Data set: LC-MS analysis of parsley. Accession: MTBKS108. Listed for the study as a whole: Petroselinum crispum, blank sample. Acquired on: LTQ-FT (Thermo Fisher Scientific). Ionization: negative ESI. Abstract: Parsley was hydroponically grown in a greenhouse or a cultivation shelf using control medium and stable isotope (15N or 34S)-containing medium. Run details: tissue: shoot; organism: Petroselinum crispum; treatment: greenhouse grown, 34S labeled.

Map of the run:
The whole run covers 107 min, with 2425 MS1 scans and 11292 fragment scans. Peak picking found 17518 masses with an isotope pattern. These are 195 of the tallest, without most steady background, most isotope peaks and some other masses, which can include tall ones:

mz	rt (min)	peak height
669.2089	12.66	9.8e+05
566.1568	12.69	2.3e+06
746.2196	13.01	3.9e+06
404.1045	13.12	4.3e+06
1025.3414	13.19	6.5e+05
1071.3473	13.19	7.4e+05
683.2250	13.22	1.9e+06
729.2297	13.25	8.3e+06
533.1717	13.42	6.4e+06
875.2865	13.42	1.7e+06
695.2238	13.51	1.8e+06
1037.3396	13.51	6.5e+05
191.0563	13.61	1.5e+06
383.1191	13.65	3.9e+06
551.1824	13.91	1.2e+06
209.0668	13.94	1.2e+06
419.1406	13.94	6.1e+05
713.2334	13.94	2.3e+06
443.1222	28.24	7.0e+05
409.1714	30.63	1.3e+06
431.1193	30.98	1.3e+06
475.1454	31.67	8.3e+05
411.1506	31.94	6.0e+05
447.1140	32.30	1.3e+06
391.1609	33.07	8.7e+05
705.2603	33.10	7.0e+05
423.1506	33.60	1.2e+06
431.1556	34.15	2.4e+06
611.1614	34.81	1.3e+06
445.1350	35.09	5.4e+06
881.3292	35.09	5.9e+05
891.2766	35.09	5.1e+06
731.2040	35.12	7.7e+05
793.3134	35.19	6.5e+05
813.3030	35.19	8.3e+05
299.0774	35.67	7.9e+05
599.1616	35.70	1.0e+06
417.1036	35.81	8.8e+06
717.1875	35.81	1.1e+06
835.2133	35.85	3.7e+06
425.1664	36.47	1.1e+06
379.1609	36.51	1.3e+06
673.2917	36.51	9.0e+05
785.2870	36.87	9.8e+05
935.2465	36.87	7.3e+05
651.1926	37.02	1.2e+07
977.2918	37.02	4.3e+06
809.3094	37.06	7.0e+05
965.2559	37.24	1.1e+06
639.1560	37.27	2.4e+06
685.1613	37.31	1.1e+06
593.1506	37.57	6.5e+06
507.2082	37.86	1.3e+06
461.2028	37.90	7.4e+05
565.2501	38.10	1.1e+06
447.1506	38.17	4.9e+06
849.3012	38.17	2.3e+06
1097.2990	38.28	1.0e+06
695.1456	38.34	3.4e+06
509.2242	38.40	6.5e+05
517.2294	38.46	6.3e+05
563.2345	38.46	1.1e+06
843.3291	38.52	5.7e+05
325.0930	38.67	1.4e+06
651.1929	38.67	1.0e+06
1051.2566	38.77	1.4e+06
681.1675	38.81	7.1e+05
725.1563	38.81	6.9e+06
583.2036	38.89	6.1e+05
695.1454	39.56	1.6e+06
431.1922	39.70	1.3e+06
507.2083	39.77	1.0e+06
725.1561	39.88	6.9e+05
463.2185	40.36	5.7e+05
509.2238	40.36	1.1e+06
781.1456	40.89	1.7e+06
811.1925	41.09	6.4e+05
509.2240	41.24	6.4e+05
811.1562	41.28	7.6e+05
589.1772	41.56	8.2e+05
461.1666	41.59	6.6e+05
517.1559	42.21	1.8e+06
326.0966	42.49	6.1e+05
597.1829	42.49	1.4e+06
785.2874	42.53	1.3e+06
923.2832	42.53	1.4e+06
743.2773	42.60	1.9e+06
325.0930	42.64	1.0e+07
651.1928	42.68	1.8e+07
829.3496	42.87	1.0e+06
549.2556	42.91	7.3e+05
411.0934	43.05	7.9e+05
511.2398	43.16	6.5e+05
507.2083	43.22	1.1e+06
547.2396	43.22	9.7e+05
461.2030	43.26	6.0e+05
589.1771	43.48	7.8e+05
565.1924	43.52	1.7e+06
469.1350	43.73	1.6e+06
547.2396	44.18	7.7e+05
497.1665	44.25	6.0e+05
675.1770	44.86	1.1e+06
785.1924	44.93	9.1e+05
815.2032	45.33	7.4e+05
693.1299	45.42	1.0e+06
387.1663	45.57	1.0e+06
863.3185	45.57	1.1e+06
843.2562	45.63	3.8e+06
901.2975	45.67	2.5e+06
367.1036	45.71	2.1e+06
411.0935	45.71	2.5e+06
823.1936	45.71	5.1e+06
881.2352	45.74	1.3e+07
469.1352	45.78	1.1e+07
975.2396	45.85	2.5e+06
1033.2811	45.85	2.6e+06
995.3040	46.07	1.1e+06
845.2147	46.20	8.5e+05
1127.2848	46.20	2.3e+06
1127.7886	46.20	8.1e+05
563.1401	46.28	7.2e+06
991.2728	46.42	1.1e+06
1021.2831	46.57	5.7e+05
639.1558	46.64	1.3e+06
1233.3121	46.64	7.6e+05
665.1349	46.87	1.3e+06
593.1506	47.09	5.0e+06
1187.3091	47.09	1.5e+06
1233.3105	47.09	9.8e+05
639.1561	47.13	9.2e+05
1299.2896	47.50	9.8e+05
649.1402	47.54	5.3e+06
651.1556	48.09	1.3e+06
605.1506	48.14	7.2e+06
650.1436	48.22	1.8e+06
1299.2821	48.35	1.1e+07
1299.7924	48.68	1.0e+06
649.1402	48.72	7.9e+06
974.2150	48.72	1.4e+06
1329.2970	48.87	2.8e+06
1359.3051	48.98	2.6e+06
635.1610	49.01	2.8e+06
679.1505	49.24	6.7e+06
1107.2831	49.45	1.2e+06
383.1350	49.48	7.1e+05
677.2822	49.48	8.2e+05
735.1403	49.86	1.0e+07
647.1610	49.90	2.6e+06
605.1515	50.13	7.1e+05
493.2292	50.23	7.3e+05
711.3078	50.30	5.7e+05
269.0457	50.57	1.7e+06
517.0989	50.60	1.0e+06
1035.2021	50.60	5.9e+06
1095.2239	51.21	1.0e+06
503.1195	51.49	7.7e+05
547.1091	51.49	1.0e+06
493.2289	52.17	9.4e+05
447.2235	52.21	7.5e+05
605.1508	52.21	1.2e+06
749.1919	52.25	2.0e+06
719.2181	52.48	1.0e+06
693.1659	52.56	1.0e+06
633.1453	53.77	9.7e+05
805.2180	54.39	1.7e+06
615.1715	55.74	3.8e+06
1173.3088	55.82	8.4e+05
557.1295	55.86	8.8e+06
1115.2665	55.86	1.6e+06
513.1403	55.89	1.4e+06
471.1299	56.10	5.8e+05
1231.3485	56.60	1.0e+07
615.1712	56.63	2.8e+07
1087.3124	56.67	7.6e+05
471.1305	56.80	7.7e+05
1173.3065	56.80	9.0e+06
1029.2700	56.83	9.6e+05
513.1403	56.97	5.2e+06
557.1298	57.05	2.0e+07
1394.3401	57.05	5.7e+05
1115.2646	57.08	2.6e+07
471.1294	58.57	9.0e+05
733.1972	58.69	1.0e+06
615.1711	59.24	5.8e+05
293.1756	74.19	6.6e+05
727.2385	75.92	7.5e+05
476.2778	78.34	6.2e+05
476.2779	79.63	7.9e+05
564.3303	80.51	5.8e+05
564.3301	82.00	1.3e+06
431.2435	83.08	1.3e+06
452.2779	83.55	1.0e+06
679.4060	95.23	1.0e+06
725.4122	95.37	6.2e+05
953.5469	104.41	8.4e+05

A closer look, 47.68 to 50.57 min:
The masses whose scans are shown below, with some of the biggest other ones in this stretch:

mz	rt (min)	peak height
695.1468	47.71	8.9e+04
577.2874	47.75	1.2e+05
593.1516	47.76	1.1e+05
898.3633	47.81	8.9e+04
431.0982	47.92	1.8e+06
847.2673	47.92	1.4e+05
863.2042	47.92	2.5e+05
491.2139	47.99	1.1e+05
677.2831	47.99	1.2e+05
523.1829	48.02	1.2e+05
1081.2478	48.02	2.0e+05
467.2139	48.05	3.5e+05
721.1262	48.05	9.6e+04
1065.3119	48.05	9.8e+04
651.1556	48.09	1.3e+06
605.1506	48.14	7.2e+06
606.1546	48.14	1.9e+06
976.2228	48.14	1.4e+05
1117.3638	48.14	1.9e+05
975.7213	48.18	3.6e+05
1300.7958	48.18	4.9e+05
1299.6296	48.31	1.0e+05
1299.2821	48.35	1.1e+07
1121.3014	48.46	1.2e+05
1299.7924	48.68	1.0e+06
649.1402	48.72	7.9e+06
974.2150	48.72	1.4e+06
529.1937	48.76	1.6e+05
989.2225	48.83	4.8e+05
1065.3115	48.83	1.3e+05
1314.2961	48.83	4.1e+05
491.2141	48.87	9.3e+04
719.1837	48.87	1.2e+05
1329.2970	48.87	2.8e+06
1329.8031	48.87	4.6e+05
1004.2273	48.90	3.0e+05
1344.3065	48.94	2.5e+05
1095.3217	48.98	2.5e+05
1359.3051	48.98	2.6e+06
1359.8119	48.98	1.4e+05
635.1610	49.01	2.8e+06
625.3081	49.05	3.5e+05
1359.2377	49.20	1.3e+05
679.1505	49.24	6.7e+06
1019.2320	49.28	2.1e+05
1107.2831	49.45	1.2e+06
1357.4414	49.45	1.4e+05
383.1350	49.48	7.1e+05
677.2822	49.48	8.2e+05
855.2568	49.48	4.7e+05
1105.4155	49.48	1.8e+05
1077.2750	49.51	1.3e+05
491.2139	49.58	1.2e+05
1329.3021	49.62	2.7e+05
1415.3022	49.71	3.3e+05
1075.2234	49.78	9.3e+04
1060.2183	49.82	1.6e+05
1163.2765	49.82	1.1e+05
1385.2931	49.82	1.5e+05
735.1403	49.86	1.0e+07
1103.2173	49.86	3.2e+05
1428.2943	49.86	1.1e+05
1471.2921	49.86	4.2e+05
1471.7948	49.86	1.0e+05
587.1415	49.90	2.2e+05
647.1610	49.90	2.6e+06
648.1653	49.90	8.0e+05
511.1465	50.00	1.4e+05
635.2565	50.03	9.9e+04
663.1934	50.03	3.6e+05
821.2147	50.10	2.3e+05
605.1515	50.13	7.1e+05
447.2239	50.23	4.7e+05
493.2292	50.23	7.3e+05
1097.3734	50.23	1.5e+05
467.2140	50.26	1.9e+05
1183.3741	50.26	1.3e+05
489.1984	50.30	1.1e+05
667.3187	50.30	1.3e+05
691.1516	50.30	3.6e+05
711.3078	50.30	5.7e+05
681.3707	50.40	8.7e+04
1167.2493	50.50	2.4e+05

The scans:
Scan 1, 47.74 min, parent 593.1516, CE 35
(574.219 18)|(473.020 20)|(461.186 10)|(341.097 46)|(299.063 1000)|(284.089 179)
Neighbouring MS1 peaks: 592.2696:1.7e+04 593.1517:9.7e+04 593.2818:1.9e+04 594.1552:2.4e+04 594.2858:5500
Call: Likely formula C27H30O15 ([M-H]-, ion C27H29O15-). This scan alone may not settle the call. (p = 0.76).
Candidates for C27H30O15 [M-H]-, with the chance of each: 3'-Methoxyapiin, COc1cc(-c2cc(=O)c3c(O)cc(OC4OC(CO)C(O)C(O)C4OC4OCC(O)(CO)C4O)cc3o2)ccc1O, p=18%; COc1cc(-c2cc(=O)c3c(O)cc(OC4OC(CO)C(O)C(O)C4OC4OC(CO)C(O)C4O)cc3o2)ccc1O, p=4%; none of these, p=78%
Assigned peaks: 299.063 C9H15O11-; 284.089 C13H16O7-•

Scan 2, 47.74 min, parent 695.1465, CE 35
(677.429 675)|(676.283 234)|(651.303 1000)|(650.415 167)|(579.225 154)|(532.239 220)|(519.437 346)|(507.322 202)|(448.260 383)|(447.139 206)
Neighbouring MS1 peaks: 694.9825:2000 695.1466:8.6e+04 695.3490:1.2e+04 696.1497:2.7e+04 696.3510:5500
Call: Tentative composition C30H31O19-. This scan alone may not settle the call. Much of the strong signal is not assigned to this ion.

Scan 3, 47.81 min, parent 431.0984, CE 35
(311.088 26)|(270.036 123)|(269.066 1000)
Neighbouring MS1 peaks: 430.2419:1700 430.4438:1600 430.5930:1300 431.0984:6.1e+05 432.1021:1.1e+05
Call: Composition C21H19O10-; not identified further. (p = 0.95).
Assigned peaks: 269.066 C12H13O7- (loss of C9H6O3)

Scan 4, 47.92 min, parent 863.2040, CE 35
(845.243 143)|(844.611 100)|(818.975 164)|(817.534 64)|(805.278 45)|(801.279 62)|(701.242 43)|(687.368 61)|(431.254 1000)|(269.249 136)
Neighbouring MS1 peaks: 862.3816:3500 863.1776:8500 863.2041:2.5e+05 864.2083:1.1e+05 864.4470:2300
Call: Tentative composition C42H39O20-. This scan alone may not settle the call.

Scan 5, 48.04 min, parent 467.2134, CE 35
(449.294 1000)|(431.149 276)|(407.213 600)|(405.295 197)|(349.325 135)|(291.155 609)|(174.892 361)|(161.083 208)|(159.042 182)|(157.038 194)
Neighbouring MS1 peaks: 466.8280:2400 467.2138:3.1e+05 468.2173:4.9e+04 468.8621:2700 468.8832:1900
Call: Composition C20H35O12-; not identified further. This scan alone may not settle the call. Much of the strong signal is not assigned to this ion.

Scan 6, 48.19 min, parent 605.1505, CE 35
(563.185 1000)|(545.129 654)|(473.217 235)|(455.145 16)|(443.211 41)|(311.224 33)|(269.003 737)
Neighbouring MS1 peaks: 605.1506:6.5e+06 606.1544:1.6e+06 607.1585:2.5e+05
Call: Tentative composition C28H29O15-. This scan alone may not settle the call. Much of the strong signal is not assigned to this ion.

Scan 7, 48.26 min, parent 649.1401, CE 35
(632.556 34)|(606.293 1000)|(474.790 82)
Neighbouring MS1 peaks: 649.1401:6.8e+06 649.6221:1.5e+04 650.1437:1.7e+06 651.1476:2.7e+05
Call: Tentative composition C29H29O17-. This scan alone may not settle the call. Much of the strong signal is not assigned to this ion.

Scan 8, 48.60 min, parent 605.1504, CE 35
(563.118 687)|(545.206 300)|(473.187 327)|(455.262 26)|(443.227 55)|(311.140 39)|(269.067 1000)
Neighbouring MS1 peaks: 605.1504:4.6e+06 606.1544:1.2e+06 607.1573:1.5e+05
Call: Composition C28H29O15-; not identified further. This scan alone may not settle the call. Much of the strong signal is not assigned to this ion.

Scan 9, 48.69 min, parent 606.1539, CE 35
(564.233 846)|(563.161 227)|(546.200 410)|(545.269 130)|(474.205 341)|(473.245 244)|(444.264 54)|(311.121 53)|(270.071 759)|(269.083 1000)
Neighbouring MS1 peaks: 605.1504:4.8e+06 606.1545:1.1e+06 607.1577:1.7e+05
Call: Composition C28H29O15-; not identified further. The selected precursor is its M+1 isotope peak.

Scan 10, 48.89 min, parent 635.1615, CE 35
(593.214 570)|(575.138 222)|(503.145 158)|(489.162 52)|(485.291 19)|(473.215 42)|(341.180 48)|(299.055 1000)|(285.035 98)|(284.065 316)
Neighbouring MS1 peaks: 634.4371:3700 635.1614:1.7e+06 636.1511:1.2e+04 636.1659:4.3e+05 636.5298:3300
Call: Tentative composition C29H31O16-.

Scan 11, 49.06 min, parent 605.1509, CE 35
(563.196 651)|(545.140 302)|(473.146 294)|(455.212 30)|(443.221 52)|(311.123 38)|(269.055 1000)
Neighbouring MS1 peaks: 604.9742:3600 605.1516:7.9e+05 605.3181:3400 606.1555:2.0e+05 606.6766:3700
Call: Tentative composition C28H29O15-. This scan alone may not settle the call. Much of the strong signal is not assigned to this ion.

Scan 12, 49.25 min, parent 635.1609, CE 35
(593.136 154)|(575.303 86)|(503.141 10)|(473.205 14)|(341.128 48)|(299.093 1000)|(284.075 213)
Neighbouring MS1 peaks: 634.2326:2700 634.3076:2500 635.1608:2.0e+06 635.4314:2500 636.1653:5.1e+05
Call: [M-H]- of C29H32O16; a weak lead is COc1ccc(-c2cc(=O)c3c(O)cc(OC4OC(COC(C)=O)C(O)C(O)C4OC4OCC(O)(CO)C4O)cc3o2)cc1O or something close to it. This scan alone may not settle the call. (p = 0.52).
Assigned peaks: 299.093 C17H15O5-

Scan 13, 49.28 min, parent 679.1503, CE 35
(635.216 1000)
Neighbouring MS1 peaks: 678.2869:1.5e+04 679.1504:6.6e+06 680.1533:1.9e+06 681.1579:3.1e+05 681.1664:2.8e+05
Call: Composition C30H31O18-; not identified further. This scan alone may not settle the call. Much of the strong signal is not assigned to this ion.

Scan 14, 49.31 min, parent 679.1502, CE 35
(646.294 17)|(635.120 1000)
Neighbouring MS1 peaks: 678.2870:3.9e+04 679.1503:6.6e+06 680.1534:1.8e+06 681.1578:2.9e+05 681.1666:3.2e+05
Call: Composition C30H31O18-; not identified further. This scan alone may not settle the call.

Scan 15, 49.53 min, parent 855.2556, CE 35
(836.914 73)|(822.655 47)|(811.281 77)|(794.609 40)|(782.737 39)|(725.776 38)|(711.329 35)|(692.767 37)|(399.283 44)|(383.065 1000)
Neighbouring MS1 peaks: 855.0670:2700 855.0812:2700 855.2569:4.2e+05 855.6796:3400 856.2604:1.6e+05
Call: Tentative composition C38H47O22-. This scan alone may not settle the call.

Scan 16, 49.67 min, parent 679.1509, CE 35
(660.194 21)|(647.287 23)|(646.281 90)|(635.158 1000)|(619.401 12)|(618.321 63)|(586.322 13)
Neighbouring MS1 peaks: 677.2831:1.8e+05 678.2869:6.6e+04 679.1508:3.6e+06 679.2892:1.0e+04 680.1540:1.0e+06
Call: Tentative composition C30H31O18-. This scan alone may not settle the call.

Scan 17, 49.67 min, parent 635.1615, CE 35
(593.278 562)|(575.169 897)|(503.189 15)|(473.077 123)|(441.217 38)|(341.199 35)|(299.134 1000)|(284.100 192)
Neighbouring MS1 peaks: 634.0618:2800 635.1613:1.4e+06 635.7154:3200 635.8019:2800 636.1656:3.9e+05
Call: Composition C29H31O16-; not identified further. This scan alone may not settle the call. Much of the strong signal is not assigned to this ion.

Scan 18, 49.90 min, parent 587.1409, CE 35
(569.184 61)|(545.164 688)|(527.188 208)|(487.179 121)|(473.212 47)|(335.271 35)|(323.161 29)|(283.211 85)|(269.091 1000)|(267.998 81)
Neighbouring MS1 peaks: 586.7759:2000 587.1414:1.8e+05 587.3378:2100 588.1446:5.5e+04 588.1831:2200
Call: Tentative composition C28H27O14-. This ion alone may not settle the call. Much of the strong signal is not assigned to this ion.

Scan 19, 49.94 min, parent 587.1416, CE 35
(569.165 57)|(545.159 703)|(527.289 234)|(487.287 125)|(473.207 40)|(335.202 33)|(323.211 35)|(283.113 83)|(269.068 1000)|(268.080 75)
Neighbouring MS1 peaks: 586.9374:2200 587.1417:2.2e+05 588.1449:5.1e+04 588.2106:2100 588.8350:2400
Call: Composition C28H27O14-; not identified further. This ion alone may not settle the call. Much of the strong signal is not assigned to this ion.

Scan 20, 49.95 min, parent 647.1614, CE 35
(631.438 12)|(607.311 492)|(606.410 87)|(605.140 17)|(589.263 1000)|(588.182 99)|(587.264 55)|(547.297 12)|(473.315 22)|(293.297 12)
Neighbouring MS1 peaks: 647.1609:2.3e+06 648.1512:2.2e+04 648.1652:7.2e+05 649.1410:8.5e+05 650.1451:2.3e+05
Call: Composition C30H31O16-; not identified further. This scan alone may not settle the call. Much of the strong signal is not assigned to this ion.

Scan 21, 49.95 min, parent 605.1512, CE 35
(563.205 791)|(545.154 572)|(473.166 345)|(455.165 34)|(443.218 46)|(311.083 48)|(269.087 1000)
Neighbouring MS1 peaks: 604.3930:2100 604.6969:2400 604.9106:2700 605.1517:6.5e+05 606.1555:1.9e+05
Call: Tentative composition C28H29O15-.

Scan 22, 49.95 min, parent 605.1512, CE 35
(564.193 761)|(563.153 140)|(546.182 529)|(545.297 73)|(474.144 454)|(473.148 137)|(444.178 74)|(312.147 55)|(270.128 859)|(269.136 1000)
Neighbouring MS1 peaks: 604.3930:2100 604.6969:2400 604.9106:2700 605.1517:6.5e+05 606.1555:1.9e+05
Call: Composition C28H29O15-; not identified further. This scan alone may not settle the call.

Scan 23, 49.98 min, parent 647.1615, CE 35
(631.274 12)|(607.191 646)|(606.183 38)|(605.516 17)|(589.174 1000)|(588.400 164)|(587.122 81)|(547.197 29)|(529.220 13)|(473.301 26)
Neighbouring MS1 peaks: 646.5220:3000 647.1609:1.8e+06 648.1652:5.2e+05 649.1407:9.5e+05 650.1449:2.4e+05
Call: Composition C30H31O16-; not identified further. This scan alone may not settle the call. Much of the strong signal is not assigned to this ion.

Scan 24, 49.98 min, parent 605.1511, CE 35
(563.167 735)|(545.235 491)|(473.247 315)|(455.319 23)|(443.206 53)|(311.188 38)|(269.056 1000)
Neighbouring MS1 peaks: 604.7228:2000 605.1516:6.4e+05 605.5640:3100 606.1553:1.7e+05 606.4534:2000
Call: Composition C28H29O15-; not identified further. This scan alone may not settle the call. Much of the strong signal is not assigned to this ion.

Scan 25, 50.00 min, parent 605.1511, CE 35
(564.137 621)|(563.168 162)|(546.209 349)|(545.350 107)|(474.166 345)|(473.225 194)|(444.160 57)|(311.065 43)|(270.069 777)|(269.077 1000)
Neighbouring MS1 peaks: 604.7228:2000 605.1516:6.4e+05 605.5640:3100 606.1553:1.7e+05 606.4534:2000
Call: Composition C28H29O15-; not identified further. This scan alone may not settle the call. Much of the strong signal is not assigned to this ion.

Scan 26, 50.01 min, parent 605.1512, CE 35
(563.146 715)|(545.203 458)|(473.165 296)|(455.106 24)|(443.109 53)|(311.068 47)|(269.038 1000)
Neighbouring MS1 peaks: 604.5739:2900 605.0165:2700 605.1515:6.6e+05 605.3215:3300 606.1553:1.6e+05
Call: Composition C28H29O15-; not identified further. This scan alone may not settle the call. Much of the strong signal is not assigned to this ion.

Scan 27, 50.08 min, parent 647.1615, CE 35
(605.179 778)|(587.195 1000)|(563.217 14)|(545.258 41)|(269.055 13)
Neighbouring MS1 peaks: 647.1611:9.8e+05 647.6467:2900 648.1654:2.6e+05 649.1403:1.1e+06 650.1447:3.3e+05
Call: Composition C30H31O16-; not identified further. This scan alone may not settle the call. Much of the strong signal is not assigned to this ion.

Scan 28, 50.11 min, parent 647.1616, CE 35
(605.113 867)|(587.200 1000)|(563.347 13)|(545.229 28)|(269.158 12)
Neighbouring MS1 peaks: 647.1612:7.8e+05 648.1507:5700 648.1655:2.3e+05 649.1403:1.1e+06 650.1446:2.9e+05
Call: Composition C30H31O16-; not identified further. This scan alone may not settle the call. Much of the strong signal is not assigned to this ion.

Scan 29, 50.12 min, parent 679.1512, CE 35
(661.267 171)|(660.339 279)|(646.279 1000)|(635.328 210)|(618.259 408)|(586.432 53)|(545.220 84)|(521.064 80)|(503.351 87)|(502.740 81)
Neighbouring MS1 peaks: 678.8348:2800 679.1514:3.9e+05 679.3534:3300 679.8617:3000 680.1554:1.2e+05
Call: Tentative composition C30H31O18-. Much of the strong signal is not assigned to this ion.

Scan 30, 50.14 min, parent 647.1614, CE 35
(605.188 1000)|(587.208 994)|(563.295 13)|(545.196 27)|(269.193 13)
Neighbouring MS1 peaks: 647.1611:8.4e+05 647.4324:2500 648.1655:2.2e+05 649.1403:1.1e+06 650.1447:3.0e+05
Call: Composition C30H31O16-; not identified further. This scan alone may not settle the call. Much of the strong signal is not assigned to this ion.

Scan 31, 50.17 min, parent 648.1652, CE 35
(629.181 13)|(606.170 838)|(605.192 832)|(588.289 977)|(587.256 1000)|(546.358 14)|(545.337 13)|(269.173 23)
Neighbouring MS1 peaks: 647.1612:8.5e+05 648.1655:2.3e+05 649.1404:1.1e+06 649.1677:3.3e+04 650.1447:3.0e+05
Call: Composition C30H31O16-; not identified further. The selected precursor is its M+1 isotope peak.

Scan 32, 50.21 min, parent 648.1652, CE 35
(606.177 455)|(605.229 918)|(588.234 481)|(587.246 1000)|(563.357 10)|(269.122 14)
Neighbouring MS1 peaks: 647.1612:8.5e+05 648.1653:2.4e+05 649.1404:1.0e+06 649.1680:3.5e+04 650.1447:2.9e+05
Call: Composition C30H31O16-; not identified further. The selected precursor is its M+1 isotope peak.

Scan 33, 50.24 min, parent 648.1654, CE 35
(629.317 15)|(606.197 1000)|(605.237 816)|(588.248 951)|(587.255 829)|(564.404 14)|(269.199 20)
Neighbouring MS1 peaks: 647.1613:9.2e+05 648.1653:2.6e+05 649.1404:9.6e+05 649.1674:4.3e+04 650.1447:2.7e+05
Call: Tentative composition C30H31O16-. The selected precursor is its M+1 isotope peak.

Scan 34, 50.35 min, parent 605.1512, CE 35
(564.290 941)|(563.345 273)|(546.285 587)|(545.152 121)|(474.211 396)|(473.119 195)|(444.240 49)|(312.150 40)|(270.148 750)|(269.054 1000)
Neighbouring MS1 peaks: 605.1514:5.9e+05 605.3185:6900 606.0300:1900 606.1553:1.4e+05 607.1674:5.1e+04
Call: Composition C28H29O15-; not identified further. This scan alone may not settle the call. Much of the strong signal is not assigned to this ion.

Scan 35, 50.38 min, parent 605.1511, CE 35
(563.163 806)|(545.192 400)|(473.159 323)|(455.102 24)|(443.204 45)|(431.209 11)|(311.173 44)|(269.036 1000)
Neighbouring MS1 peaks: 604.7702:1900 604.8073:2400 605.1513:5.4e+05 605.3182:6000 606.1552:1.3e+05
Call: Composition C28H29O15-; not identified further. This scan alone may not settle the call. Much of the strong signal is not assigned to this ion.

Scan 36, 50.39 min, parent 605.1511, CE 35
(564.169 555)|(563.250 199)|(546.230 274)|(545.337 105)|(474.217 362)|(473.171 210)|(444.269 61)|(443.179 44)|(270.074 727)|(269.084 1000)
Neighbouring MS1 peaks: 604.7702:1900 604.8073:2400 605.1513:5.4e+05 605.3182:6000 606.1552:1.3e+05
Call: Composition C28H29O15-; not identified further. This scan alone may not settle the call.

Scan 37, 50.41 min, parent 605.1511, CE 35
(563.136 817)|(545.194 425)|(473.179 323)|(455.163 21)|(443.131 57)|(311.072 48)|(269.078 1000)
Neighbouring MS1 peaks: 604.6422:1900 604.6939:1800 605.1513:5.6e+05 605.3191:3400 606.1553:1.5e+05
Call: Composition C28H29O15-; not identified further. This scan alone may not settle the call. Much of the strong signal is not assigned to this ion.

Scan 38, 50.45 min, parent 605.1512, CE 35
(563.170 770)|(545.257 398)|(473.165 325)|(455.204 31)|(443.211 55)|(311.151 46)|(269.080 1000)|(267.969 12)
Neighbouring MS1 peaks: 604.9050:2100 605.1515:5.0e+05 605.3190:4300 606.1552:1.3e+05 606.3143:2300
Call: Composition C28H29O15-; not identified further. This scan alone may not settle the call. Much of the strong signal is not assigned to this ion.

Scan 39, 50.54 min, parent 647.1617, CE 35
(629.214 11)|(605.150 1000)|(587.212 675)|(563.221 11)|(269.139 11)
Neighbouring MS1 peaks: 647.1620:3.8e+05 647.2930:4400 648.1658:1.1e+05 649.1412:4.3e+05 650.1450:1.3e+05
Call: Tentative composition C30H31O16-. (p = 0.54).
Assigned peaks: 605.150 C28H29O15- (loss of C2H2O)

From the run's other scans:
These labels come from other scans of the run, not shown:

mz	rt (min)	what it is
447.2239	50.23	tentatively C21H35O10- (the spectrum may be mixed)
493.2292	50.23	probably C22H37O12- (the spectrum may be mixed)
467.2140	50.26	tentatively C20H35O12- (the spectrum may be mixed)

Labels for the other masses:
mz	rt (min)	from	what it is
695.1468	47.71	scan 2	tentatively C30H31O19- (the spectrum may be mixed)
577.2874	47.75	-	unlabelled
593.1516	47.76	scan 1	probably C27H30O15 [M-H]-
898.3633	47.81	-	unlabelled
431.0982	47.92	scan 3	C21H19O10-
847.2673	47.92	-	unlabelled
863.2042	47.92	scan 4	tentatively C42H39O20-
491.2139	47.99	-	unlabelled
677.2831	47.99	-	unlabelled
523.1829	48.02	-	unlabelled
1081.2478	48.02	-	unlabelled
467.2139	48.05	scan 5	probably C20H35O12- (the spectrum may be mixed)
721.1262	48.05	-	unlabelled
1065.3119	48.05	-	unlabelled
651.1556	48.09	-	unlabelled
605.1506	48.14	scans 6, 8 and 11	tentatively C28H29O15- (the spectrum may be mixed)
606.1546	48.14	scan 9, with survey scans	probably an isotope peak of 605.1506
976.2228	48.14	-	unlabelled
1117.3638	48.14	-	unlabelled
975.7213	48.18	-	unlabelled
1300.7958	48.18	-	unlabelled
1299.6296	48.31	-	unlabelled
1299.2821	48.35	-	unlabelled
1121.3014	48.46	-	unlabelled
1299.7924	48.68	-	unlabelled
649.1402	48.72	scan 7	tentatively C29H29O17- (the spectrum may be mixed)
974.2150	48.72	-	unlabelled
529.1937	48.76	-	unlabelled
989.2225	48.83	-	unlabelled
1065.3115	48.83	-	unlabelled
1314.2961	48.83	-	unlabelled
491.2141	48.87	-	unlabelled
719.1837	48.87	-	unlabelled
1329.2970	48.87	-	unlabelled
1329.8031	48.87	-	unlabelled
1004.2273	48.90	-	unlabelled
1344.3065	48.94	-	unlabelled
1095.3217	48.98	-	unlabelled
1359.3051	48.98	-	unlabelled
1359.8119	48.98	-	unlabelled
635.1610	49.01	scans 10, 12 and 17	tentatively COc1ccc(-c2cc(=O)c3c(O)cc(OC4OC(COC(C)=O)C(O)C(O)C4OC4OCC(O)(CO)C4O)cc3o2)cc1O or an isomer, C29H32O16 [M-H]-
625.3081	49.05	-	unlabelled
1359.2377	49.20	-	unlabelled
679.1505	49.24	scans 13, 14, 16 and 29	probably C30H31O18- (the spectrum may be mixed)
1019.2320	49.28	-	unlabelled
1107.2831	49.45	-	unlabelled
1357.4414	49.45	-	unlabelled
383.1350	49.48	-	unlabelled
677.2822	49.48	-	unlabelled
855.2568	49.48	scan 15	tentatively C38H47O22-
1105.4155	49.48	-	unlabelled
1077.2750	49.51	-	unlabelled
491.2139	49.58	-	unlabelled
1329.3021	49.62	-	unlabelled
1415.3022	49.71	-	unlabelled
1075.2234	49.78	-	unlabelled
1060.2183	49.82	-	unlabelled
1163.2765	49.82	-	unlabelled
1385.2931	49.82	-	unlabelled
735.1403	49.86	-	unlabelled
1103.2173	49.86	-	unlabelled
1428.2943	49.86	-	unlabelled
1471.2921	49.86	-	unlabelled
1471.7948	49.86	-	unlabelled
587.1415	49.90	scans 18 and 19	tentatively C28H27O14- (the spectrum may be mixed)
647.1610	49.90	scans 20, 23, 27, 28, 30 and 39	probably C30H31O16- (the spectrum may be mixed)
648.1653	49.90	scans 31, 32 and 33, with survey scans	probably an isotope peak of 647.1610
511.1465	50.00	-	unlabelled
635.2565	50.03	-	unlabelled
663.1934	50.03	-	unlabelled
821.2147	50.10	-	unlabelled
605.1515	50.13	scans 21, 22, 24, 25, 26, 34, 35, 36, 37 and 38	tentatively C28H29O15-
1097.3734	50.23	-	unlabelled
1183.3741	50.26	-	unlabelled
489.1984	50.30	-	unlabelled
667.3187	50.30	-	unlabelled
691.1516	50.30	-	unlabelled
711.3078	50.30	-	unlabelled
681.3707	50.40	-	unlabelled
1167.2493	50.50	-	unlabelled